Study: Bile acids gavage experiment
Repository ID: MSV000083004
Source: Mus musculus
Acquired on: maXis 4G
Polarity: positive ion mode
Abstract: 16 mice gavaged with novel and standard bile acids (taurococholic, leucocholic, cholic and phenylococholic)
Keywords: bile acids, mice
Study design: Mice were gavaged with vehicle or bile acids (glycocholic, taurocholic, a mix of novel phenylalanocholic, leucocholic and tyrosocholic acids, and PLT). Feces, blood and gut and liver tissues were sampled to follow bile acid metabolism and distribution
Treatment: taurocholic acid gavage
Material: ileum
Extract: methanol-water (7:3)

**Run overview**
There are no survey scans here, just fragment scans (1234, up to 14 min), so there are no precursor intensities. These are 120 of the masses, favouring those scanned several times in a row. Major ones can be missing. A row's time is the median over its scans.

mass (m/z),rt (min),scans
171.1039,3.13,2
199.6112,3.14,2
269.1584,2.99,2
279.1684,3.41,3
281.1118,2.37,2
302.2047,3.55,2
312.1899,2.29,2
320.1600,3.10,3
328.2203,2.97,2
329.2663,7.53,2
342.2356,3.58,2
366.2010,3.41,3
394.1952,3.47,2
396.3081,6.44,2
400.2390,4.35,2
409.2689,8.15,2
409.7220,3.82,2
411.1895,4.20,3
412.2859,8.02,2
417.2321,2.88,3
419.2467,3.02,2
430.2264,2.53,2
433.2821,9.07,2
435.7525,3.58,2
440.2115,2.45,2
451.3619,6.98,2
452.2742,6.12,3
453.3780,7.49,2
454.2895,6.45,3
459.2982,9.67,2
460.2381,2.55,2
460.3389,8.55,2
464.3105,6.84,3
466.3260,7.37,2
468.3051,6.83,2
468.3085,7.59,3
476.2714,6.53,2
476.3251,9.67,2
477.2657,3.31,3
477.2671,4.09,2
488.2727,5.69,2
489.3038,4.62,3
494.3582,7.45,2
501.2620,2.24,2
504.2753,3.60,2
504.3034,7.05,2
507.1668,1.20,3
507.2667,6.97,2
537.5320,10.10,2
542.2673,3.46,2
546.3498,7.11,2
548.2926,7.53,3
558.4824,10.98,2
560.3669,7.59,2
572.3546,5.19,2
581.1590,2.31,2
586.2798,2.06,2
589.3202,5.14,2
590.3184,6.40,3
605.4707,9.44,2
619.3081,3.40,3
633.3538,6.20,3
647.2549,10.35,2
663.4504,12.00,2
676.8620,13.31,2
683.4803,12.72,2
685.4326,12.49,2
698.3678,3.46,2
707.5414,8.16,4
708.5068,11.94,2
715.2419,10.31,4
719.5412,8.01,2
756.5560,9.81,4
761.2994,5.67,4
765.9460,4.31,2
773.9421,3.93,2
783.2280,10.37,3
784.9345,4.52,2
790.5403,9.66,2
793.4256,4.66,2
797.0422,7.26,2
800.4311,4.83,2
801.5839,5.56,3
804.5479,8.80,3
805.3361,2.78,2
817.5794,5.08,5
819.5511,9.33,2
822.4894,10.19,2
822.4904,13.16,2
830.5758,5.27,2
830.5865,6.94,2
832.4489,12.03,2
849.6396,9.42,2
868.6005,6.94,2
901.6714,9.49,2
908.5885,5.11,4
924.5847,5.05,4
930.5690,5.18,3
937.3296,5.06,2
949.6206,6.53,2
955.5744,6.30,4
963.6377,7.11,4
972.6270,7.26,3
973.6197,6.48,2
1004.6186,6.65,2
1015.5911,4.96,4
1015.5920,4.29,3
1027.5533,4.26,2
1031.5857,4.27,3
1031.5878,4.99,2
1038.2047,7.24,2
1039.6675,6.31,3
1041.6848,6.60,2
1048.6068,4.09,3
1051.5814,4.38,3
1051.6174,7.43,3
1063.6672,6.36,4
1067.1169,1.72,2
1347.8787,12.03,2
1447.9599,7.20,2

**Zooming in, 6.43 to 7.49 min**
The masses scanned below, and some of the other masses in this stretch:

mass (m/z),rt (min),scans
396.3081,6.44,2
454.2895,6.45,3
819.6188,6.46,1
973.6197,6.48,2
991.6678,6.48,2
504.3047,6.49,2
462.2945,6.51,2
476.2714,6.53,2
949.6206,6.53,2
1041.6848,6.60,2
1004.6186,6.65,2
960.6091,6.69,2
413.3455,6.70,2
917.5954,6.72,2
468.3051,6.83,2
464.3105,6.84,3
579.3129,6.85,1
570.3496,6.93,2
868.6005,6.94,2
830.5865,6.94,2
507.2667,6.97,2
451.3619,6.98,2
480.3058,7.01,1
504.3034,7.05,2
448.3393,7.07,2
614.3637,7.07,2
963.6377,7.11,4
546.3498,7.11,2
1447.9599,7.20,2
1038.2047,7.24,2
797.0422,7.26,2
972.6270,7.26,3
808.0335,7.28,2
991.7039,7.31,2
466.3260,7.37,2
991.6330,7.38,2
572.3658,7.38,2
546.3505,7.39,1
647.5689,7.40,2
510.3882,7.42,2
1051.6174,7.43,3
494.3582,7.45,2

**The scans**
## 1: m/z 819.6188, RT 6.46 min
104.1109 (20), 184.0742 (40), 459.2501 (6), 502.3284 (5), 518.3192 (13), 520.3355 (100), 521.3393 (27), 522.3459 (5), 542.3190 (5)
Ion formula probably C44H88N2O9P+.

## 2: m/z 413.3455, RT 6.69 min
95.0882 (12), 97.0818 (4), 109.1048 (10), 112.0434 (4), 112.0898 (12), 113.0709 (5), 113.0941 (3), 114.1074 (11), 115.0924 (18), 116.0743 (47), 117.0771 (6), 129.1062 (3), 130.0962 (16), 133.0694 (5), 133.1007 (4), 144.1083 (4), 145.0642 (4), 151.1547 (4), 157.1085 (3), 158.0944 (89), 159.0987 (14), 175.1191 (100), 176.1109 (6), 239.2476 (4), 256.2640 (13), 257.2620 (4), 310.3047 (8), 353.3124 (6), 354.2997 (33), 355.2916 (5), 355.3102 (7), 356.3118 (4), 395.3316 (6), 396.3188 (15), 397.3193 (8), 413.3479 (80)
Peaks explained: 256.2640 C16H34NO+, 175.1191 C6H15N4O2+, 157.1085 C6H13N4O+, 133.1007 C10H13+, 113.0709 C5H9N2O+. [M+H]+, C22H44N4O3, C(CCCN=C(N)N)(NC(=O)CCCCCCCCCCCCCCC)C(=O)O, C16:0 N-Acyl Arginine [level 2] Branching and double-bond position are not determined by this spectrum.

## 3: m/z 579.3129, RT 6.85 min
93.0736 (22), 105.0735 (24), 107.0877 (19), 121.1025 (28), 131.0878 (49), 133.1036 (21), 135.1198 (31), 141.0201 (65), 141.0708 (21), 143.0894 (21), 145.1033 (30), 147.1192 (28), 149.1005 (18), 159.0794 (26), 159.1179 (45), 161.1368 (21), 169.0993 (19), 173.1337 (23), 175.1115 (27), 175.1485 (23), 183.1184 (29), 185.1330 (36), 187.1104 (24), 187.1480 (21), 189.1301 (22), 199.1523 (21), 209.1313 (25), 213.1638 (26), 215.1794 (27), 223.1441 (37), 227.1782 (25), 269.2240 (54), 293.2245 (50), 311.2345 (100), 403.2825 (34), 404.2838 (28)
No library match. No formula scored well. Low-mass fragments fit 173.1337 C13H17+, 159.1179 C12H15+, 141.0708 C11H9+.

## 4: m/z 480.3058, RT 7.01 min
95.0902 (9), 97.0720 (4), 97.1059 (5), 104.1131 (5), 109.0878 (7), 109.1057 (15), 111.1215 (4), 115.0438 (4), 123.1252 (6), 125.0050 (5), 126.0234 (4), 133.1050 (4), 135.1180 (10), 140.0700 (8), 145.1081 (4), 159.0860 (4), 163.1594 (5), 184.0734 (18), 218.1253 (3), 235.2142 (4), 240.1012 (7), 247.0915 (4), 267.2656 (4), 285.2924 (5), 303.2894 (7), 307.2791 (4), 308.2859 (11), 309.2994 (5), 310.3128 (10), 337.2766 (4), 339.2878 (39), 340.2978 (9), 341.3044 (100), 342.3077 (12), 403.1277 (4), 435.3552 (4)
Peaks explained: 310.3128 C20H40NO+, 184.0734 C5H15NO4P+, 135.1180 C10H15+. Ion formula probably C23H47NO7P+.

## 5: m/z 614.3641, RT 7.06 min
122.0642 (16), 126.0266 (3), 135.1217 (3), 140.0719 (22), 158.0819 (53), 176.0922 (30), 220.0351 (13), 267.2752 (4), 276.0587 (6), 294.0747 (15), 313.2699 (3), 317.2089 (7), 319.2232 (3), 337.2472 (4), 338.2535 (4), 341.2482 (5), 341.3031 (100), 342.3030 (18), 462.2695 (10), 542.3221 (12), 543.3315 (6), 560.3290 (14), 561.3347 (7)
Ion formula probably C28H57NO11P+. Another ion of the same compound would help confirm this. Confidence 0.60.

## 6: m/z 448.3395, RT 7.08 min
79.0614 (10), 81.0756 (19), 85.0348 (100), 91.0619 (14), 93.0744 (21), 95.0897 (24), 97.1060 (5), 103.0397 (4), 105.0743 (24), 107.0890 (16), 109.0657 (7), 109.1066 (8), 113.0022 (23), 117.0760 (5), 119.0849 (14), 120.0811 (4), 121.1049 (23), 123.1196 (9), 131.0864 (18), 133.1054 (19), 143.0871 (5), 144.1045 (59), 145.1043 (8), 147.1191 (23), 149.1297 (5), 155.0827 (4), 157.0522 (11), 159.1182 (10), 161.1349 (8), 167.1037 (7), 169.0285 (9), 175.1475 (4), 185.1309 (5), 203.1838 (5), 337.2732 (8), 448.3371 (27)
Composition C27H46NO4+; not identified further. A better scan would help confirm this. Some main peaks are unassigned, so the spectrum may be mixed.

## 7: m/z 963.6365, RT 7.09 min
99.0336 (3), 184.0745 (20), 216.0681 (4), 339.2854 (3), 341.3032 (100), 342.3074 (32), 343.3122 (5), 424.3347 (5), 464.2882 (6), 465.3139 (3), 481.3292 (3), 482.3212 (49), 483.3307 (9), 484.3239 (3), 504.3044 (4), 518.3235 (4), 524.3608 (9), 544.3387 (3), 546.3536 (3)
Ion formula probably C46H97N2O14P2+.

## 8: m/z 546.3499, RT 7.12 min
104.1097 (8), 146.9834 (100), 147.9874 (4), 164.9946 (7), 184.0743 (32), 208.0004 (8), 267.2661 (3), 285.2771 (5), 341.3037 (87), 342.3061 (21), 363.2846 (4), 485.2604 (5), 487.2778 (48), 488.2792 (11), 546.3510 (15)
Ion formula probably C26H54NNaO7P+. A better scan would help confirm this.

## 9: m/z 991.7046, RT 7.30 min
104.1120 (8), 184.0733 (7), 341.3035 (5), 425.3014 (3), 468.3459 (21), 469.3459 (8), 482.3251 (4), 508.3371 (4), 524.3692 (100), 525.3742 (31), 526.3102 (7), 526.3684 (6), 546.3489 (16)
Ion formula probably C56H100N2O10P+. Another ion of the same compound would help confirm this. Some main peaks are unassigned, so the spectrum may be mixed.

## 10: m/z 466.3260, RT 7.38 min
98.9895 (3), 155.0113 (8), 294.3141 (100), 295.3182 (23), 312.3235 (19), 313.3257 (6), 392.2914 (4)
Composition C23H49NO6P+; not identified further. A better scan would help confirm this.

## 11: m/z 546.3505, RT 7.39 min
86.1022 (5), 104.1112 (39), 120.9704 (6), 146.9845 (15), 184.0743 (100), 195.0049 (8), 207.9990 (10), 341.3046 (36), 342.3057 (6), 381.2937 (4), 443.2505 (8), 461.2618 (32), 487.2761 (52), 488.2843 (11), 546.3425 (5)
Composition C26H54NNaO7P+; not identified further.

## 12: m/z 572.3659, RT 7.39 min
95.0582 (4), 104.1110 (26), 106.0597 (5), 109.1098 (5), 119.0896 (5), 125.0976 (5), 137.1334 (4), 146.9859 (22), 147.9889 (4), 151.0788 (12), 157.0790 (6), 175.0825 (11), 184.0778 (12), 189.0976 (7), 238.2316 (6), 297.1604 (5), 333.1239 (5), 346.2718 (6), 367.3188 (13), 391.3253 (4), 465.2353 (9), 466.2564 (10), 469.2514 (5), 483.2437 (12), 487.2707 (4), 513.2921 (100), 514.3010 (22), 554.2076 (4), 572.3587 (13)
Composition C28H56NNaO7P+; not identified further. A better scan would help confirm this.

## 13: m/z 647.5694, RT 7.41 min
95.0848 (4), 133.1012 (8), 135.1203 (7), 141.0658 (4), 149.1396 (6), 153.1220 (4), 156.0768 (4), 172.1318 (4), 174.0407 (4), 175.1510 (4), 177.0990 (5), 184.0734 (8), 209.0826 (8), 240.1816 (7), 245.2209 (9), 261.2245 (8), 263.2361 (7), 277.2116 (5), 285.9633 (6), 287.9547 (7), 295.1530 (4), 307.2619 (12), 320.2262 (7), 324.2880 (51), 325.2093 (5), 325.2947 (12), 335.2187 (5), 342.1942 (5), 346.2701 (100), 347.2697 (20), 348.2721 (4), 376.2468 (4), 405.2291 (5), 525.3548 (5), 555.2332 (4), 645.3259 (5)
Ion formula probably C40H75N2O4+. A better scan would help confirm this. Some main peaks are unassigned, so the spectrum may be mixed.

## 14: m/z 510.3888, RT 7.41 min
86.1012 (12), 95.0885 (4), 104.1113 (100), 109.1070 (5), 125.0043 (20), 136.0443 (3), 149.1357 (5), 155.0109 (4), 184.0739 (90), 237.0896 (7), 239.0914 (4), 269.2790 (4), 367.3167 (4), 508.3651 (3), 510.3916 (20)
Composition C26H57NO6P+; not identified further. A better scan would help confirm this. Some main peaks are unassigned, so the spectrum may be mixed.

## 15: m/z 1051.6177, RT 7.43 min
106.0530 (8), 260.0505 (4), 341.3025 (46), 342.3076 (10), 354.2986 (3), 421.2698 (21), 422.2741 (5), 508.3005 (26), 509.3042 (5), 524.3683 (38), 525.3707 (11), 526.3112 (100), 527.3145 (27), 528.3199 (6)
Ion formula probably C48H97N2O18P2+. A better scan would help confirm this. Some main peaks are unassigned, so the spectrum may be mixed.

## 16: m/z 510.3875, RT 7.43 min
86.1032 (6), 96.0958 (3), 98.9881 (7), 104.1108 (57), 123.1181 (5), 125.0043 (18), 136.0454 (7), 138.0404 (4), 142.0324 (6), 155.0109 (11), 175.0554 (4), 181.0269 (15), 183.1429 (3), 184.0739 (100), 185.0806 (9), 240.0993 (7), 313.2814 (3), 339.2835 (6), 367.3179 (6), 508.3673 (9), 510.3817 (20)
Fragments: 184.0739 C5H15NO4P+, 181.0269 C5H10O5P+. Ion C26H57NO6P+, likely [M+H]+ of C26H56NO6P; structure open. Confidence 0.95. Class: Glycerophospholipids.

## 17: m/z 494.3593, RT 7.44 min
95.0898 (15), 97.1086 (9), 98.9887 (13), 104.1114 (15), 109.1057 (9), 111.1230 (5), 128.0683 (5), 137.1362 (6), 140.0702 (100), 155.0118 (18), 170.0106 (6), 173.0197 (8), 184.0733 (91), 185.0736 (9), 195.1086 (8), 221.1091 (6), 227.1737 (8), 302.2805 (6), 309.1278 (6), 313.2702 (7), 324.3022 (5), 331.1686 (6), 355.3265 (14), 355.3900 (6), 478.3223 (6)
Ion formula probably C25H53NO6P+. A better scan would help confirm this. Confidence 0.74.

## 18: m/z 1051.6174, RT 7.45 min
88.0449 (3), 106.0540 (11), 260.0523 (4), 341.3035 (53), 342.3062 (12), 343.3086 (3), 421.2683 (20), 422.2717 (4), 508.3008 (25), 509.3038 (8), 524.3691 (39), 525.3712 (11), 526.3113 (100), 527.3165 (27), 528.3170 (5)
Ion formula probably C48H97N2O18P2+. A better scan would help confirm this. Some main peaks are unassigned, so the spectrum may be mixed.

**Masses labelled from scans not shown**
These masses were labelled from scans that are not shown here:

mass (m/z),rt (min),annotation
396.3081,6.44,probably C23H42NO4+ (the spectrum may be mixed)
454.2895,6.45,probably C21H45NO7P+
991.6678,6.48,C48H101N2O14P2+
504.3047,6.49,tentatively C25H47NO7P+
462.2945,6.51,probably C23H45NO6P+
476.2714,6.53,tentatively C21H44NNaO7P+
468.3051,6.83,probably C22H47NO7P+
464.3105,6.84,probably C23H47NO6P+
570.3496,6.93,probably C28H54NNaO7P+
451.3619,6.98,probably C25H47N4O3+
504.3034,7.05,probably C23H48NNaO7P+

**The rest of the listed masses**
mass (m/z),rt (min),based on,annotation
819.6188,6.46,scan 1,tentatively C44H88N2O9P+
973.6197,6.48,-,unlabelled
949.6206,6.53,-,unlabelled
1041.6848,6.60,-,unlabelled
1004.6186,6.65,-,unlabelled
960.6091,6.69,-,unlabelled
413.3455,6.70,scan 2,"putatively C16:0 N-Acyl Arginine or an isomer, C22H44N4O3 [M+H]+"
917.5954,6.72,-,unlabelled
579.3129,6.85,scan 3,unlabelled
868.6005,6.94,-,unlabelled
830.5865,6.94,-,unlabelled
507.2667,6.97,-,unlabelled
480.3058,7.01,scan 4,tentatively C23H47NO7P+
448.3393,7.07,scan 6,probably C27H46NO4+ (the spectrum may be mixed)
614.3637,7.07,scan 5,tentatively C28H57NO11P+
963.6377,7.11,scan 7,tentatively C46H97N2O14P2+
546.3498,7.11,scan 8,tentatively C26H54NNaO7P+
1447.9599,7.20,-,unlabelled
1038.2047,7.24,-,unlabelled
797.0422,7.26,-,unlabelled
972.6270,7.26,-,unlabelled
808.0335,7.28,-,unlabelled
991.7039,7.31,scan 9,tentatively C56H100N2O10P+ (the spectrum may be mixed)
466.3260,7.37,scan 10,probably C23H49NO6P+
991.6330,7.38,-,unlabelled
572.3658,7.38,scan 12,probably C28H56NNaO7P+
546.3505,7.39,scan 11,probably C26H54NNaO7P+
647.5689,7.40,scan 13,tentatively C40H75N2O4+ (the spectrum may be mixed)
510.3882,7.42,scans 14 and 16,probably C26H56NO6P [M+H]+
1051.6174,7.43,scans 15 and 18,tentatively C48H97N2O18P2+ (the spectrum may be mixed)
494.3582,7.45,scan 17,tentatively C25H53NO6P+